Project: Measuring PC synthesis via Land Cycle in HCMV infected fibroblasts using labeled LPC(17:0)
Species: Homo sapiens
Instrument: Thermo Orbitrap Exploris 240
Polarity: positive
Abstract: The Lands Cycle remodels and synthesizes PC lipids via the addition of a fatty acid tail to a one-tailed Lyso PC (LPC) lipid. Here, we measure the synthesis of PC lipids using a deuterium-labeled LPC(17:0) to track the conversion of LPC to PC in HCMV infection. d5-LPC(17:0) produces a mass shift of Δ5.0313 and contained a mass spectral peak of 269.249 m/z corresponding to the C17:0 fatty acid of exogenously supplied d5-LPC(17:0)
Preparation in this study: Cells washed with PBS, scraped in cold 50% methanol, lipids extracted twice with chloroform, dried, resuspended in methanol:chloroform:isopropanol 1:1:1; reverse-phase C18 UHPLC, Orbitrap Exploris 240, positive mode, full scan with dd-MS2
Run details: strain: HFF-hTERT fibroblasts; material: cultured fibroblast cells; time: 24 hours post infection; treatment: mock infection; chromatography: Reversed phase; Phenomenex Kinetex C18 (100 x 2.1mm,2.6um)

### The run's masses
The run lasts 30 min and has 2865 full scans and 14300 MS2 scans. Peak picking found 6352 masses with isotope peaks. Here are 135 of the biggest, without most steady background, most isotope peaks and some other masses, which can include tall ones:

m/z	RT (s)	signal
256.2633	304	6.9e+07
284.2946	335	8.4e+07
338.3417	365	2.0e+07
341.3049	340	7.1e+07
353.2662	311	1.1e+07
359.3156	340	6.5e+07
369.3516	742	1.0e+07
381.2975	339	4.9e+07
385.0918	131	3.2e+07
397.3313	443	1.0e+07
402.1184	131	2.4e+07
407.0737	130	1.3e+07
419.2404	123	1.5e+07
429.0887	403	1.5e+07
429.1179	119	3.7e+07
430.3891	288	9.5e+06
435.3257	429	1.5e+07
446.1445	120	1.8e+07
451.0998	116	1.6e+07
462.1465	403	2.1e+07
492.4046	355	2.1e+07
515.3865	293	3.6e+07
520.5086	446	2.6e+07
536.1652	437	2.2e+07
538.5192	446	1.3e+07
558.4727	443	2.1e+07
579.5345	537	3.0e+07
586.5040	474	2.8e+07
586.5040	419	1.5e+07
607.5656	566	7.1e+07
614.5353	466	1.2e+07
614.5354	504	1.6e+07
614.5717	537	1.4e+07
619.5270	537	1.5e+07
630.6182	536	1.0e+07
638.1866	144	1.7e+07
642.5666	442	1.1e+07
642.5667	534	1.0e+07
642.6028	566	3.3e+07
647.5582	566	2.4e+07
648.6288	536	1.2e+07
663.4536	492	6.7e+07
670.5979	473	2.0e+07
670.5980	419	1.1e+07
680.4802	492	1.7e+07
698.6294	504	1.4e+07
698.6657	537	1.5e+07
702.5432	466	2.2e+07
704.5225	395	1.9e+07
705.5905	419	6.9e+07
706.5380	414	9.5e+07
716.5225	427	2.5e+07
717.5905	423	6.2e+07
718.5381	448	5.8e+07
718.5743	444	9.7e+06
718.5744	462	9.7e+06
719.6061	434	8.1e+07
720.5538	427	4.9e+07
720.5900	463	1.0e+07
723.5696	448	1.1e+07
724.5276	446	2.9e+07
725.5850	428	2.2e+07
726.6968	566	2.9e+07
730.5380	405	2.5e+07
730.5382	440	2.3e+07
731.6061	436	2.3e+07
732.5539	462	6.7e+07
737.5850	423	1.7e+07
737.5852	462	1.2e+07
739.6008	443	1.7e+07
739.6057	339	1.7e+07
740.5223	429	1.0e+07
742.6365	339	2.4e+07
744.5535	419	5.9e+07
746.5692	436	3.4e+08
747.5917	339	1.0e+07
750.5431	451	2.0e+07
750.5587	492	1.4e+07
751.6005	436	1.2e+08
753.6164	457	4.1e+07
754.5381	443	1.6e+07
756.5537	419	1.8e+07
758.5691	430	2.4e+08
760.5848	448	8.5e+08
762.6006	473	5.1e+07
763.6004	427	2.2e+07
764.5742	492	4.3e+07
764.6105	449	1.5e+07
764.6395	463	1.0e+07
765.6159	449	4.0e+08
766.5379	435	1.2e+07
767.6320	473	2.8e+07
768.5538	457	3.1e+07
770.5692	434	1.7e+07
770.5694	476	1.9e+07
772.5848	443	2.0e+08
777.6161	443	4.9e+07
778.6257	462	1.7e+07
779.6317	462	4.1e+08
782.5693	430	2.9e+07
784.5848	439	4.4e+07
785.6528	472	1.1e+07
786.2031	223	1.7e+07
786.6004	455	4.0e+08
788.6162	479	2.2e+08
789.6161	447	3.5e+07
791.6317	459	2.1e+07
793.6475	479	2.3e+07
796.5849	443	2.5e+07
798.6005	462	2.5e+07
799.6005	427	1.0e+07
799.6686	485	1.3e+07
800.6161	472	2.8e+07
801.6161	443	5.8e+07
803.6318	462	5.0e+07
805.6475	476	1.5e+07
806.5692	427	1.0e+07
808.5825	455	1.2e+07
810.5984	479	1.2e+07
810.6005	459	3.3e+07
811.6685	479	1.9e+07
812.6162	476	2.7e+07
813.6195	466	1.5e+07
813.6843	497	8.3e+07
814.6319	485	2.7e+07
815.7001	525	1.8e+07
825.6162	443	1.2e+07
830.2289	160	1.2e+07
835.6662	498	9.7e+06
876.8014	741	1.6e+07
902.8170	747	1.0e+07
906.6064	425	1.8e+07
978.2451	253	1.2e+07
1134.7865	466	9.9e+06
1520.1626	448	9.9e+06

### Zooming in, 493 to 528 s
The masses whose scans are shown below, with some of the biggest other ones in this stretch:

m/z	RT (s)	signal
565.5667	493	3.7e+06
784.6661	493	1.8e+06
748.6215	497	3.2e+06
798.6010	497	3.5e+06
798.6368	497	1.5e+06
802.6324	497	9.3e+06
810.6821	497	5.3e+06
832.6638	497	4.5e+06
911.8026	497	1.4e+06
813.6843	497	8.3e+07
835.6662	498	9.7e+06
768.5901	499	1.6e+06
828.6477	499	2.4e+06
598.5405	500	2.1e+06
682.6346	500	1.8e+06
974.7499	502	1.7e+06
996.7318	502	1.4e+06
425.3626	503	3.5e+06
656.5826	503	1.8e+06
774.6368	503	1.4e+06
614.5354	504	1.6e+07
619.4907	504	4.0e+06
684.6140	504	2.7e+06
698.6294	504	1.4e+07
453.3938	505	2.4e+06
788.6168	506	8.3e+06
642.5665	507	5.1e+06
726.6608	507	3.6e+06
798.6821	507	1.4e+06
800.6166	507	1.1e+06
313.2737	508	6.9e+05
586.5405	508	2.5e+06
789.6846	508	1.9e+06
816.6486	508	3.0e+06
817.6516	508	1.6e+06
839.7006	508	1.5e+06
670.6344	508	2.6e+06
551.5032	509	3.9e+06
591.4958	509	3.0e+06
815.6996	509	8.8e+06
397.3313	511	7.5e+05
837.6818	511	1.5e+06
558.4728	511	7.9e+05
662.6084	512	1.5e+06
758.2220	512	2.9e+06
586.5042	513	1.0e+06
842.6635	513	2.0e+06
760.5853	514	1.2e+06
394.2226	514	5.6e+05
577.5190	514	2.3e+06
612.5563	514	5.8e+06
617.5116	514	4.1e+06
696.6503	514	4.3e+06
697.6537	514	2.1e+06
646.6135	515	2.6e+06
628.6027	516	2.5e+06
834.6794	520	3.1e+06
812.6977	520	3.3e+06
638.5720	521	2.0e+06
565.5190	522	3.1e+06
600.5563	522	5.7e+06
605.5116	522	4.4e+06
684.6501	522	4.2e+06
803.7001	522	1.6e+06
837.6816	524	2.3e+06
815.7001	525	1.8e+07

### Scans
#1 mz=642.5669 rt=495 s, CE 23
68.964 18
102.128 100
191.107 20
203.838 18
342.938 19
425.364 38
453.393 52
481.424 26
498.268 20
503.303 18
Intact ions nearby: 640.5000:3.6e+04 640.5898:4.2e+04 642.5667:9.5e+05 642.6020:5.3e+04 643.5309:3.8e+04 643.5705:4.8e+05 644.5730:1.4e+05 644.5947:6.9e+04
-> Composition C38H76NO6+; not identified further. Class: Glycerolipids.

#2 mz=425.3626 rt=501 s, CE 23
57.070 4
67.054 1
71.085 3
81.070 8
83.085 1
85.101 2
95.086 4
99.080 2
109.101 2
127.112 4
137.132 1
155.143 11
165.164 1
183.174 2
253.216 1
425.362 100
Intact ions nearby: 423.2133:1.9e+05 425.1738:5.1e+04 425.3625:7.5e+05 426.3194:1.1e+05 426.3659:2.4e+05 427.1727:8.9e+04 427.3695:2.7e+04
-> Composition C26H49O4+; not identified further. May be an in-source fragment.

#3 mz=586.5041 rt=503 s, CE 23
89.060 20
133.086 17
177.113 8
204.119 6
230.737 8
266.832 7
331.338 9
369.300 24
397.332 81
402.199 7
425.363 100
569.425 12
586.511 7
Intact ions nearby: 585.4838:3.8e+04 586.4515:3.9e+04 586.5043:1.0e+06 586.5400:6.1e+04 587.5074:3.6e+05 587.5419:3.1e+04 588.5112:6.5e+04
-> Best ion formula, uncertain: C34H68NO6+.

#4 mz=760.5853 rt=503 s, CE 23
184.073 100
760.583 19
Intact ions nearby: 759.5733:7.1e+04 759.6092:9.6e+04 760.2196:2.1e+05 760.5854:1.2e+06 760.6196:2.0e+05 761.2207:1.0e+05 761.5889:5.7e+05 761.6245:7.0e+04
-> C42H83NO8P+; most likely C42H82NO8P as [M+H]+. No structure assigned. Class: Glycerophospholipids.

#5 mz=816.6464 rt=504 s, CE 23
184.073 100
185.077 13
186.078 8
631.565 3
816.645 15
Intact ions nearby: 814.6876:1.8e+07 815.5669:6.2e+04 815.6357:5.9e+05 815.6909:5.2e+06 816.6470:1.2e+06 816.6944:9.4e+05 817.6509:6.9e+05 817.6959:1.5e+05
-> [M+H]+ of PC 38:1, C46H90NO8P (rule-based lipid annotation).

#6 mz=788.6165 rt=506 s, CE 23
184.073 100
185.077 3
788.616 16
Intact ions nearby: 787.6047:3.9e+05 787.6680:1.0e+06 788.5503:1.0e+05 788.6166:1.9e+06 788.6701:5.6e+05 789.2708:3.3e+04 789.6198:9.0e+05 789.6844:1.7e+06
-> phosphatidylcholine; PC 36:1; C44H86NO8P; [M+H]+.

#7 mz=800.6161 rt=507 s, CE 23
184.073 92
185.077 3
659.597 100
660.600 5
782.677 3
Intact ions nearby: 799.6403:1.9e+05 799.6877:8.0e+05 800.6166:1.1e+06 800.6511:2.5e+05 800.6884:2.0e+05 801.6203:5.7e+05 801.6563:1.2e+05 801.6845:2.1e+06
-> Composition C45H87NO8P+; not identified further. Class: Glycerophospholipids.

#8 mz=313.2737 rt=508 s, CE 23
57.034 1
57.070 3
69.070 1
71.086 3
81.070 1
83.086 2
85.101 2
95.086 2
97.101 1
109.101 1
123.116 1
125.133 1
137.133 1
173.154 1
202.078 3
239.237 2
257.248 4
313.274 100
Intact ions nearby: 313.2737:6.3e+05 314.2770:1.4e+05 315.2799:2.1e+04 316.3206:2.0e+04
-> Composition C19H37O3+; not identified further. Class: Glycerolipids. May be an in-source fragment.

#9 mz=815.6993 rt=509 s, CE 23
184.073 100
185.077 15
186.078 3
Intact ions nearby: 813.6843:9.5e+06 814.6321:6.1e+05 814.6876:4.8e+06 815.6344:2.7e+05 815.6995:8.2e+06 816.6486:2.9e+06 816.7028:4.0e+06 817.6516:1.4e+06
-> [M+H]+ of SM 42:1;O2, C47H95N2O6P.

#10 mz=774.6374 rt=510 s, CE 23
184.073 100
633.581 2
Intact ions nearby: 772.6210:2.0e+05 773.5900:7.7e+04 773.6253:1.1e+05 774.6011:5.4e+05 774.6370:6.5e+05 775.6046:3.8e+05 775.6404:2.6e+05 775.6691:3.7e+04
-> [M+H]+ of PC O-36:1, C44H88NO7P.

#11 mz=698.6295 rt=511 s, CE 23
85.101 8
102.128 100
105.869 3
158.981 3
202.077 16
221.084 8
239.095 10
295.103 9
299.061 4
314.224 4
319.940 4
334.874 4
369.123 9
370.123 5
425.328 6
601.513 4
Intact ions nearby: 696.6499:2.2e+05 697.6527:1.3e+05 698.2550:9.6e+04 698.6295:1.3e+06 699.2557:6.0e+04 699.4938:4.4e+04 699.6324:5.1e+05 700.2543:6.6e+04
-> Best ion formula, uncertain: C42H84NO6+. This scan alone may not settle the call.

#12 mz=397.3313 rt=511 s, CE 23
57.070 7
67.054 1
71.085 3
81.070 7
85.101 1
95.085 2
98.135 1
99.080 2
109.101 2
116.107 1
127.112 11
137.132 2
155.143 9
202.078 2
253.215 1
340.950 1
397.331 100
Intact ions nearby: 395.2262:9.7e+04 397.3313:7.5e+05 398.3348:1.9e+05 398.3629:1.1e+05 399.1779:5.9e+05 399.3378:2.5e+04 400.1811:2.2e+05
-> Composition C24H45O4+; not identified further. Class: Fatty Acyls. May be an in-source fragment.

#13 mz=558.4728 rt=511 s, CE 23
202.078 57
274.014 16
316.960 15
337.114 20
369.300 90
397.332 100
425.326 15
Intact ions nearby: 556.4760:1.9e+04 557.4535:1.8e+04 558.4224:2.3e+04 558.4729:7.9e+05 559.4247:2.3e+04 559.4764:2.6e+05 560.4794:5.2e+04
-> C32H64NO6+; most likely C32H60O6 as [M+NH4]+. No structure assigned.
Structure candidates for C32H60O6 [M+NH4]+, most likely first:
2,2-bis(octanoyloxymethyl)butyl decanoate, CCCCCCCCCC(=O)OCC(CC)(COC(=O)CCCCCCC)COC(=O)CCCCCCC: 8%
other: 92%

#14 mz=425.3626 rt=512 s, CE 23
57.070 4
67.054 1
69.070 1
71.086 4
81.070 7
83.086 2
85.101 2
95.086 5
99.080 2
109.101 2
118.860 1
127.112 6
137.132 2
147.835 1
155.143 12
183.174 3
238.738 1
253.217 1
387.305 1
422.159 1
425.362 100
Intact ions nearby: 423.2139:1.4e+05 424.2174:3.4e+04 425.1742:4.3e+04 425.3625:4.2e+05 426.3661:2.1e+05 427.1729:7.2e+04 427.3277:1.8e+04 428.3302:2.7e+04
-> Composition C26H49O4+; not identified further. May be an in-source fragment.

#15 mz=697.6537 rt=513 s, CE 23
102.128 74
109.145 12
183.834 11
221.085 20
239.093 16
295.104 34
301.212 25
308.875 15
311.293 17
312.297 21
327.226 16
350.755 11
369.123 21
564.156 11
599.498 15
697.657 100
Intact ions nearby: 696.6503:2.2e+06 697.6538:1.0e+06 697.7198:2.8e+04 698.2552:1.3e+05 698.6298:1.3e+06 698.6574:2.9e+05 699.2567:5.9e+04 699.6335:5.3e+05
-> Best ion formula, uncertain: C43H86NO5+. The selected precursor is its M+1 isotope peak.

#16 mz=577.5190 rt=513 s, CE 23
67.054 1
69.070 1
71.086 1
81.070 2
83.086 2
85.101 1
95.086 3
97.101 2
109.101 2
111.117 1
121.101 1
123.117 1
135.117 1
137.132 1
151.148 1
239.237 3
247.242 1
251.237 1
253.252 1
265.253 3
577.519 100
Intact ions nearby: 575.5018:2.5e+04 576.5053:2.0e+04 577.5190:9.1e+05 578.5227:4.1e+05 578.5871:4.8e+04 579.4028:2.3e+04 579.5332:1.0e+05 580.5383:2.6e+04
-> Composition C37H69O4+; not identified further. Class: Glycerolipids.

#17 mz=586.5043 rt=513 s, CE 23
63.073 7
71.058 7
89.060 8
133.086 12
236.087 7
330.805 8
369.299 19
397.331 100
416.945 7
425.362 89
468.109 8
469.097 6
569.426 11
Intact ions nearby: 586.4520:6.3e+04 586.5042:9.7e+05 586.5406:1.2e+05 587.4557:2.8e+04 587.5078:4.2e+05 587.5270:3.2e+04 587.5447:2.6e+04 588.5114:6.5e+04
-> Best ion formula, uncertain: C34H68NO6+.

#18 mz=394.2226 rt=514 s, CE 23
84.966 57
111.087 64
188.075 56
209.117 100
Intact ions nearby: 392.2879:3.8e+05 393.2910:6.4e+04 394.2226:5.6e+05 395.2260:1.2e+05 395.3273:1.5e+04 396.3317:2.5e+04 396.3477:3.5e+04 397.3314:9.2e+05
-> Best ion formula, uncertain: C21H32NO6+.

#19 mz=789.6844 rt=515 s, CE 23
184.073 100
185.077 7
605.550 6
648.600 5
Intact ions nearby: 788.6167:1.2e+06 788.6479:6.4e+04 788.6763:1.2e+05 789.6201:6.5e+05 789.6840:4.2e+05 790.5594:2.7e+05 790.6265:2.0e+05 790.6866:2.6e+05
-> C45H94N2O6P+; most likely C45H93N2O6P as [M+H]+. No structure assigned. Class: Sphingolipids.

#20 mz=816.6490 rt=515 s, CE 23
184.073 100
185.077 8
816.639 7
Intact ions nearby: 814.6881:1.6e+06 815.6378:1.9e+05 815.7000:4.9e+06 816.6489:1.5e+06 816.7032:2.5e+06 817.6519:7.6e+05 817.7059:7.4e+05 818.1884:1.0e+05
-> A weak lead: PC 38:1, C46H90NO8P, [M+H]+. The spectrum may be mixed.

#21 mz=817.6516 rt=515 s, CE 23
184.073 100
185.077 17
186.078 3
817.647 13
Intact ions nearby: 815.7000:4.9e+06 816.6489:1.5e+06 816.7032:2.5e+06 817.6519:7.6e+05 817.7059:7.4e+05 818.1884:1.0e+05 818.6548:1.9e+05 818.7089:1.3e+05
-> [M+H]+ of PC 38:1, C46H90NO8P. The selected precursor is its M+1 isotope peak. The spectrum may be mixed.

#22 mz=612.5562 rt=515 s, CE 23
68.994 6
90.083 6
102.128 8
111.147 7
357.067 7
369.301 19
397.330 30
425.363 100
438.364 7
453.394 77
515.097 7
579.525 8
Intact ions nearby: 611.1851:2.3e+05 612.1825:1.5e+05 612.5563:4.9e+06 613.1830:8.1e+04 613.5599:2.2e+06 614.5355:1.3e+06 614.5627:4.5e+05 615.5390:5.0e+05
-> Best ion formula, uncertain: C37H74NO5+. Class: Glycerolipids.

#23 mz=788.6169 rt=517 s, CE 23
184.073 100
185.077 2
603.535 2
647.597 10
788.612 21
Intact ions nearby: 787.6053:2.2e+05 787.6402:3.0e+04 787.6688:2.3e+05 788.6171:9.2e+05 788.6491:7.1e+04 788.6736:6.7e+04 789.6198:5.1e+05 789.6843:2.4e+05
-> Composition C44H87NO8P+; not identified further. Class: Glycerophospholipids.

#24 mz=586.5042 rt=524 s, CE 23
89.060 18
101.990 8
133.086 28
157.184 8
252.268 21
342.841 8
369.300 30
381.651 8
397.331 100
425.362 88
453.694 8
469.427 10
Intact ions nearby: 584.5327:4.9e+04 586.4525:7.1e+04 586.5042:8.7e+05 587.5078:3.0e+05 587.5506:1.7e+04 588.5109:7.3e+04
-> Composition C34H68NO6+; not identified further. Class: Glycerolipids.

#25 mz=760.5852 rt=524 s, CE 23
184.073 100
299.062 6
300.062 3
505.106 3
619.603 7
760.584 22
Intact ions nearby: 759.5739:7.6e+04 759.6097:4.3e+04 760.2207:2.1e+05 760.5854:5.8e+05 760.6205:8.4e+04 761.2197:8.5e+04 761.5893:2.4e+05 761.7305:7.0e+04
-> phosphatidylcholine; PC 34:1; C42H82NO8P; [M+H]+.

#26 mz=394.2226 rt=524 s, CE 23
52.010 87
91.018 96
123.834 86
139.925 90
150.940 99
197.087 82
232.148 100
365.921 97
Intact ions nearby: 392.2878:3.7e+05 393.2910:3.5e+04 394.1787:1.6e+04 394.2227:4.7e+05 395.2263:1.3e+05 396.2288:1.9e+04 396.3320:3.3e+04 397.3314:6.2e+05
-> Best ion formula, uncertain: C21H32NO6+. This scan alone may not settle the call.

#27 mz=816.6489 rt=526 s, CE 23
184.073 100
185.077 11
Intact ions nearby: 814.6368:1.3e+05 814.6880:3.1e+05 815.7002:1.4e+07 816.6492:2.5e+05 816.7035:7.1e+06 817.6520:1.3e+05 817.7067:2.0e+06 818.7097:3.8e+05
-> C46H91NO8P+; most likely C46H90NO8P as [M+H]+. No structure assigned. This scan alone may not settle the call. The spectrum may be mixed.

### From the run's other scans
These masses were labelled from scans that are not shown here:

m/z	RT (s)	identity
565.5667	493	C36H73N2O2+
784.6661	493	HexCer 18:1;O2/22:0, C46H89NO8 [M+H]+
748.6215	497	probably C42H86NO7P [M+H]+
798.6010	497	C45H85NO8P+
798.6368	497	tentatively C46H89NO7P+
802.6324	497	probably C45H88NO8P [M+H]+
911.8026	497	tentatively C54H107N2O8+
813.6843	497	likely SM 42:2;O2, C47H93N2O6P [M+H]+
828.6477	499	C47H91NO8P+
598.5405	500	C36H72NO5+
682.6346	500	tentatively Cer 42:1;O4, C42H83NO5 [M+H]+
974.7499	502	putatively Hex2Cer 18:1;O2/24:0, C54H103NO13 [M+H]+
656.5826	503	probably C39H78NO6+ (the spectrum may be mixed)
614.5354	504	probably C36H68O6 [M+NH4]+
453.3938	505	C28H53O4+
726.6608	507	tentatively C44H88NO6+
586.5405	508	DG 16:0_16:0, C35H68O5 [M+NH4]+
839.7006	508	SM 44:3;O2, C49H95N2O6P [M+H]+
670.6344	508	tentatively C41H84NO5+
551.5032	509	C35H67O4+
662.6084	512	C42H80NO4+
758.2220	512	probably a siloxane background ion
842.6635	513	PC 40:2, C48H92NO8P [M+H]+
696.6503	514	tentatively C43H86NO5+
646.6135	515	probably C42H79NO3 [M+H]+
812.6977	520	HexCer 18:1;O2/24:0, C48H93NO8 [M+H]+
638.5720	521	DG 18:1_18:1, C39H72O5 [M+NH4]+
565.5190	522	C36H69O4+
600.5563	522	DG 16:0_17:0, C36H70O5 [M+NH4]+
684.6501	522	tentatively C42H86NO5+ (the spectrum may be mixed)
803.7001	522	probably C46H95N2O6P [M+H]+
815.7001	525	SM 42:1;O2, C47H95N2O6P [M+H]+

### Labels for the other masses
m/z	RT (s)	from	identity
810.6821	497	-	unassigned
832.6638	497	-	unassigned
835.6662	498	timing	probably [M+Na]+ of the molecule that gives 813.6843 (likely SM 42:2;O2)
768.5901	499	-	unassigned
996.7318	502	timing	probably [M+Na]+ of the molecule that gives 974.7499 (putatively Hex2Cer 18:1;O2/24:0)
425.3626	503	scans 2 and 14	C26H49O4+
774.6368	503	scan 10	PC O-36:1, C44H88NO7P [M+H]+
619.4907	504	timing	probably [M+Na]+ of the molecule that gives 614.5354 (C36H68O6)
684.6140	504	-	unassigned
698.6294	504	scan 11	tentatively C42H84NO6+
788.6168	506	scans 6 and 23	PC 36:1, C44H86NO8P [M+H]+
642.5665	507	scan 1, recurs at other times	C38H76NO6+ (perhaps background, or a peak's tail)
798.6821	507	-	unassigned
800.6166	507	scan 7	C45H87NO8P+
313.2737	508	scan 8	C19H37O3+
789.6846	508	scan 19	probably C45H93N2O6P [M+H]+
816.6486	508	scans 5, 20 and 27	PC 38:1, C46H90NO8P [M+H]+
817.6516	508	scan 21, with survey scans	probably an isotope peak of 816.6486
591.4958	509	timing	probably [M+Na]+ of the molecule that gives 586.5405 (DG 16:0_16:0)
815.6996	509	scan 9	SM 42:1;O2, C47H95N2O6P [M+H]+
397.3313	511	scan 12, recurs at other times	C24H45O4+ (perhaps background, or a peak's tail)
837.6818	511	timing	probably [M+Na]+ of the molecule that gives 815.6996 (SM 42:1;O2)
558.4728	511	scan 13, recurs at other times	probably C32H60O6 [M+NH4]+ (perhaps background, or a peak's tail)
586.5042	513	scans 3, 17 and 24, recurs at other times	tentatively C34H68NO6+ (perhaps background, or a peak's tail)
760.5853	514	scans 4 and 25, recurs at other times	PC 34:1, C42H82NO8P [M+H]+ (perhaps background, or a peak's tail)
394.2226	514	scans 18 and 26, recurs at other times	tentatively C21H32NO6+ (perhaps background, or a peak's tail)
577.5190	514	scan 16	C37H69O4+
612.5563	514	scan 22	tentatively C37H74NO5+
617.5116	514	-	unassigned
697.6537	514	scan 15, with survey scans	probably an isotope peak of 696.6503
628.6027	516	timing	probably [M+H-H2O]+ of the molecule that gives 646.6135 (C42H79NO3)
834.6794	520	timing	probably [M+Na]+ of the molecule that gives 812.6977 (HexCer 18:1;O2/24:0)
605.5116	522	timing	probably [M+Na]+ of the molecule that gives 600.5563 (DG 16:0_17:0)
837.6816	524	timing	probably [M+Na]+ of the molecule that gives 815.7001 (SM 42:1;O2)

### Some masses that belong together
- At 497 s, 2 masses probably come from one molecule, likely SM 42:2;O2 (C47H93N2O6P): 813.6843 [M+H]+ and 835.6662 [M+Na]+.
- At 502 s, 2 masses probably come from one molecule, putatively Hex2Cer 18:1;O2/24:0 (C54H103NO13): 974.7499 [M+H]+ and 996.7318 [M+Na]+.
- At 504 s, 2 masses probably come from one molecule, C36H68O6: 614.5354 [M+NH4]+ and 619.4907 [M+Na]+.
- At 508 s, 2 masses probably come from one molecule, DG 16:0_16:0 (C35H68O5): 586.5405 [M+NH4]+ and 591.4958 [M+Na]+.
- At 509 s, 2 masses probably come from one molecule, SM 42:1;O2 (C47H95N2O6P): 815.6996 [M+H]+ and 837.6818 [M+Na]+.
- At 515 s, 2 masses probably come from one molecule, C42H79NO3: 646.6135 [M+H]+ and 628.6027 [M+H-H2O]+.
- At 520 s, 2 masses probably come from one molecule, HexCer 18:1;O2/24:0 (C48H93NO8): 812.6977 [M+H]+ and 834.6794 [M+Na]+.
- At 522 s, 2 masses probably come from one molecule, DG 16:0_17:0 (C36H70O5): 600.5563 [M+NH4]+ and 605.5116 [M+Na]+.
- At 525 s, 2 masses probably come from one molecule, SM 42:1;O2 (C47H95N2O6P): 815.7001 [M+H]+ and 837.6816 [M+Na]+.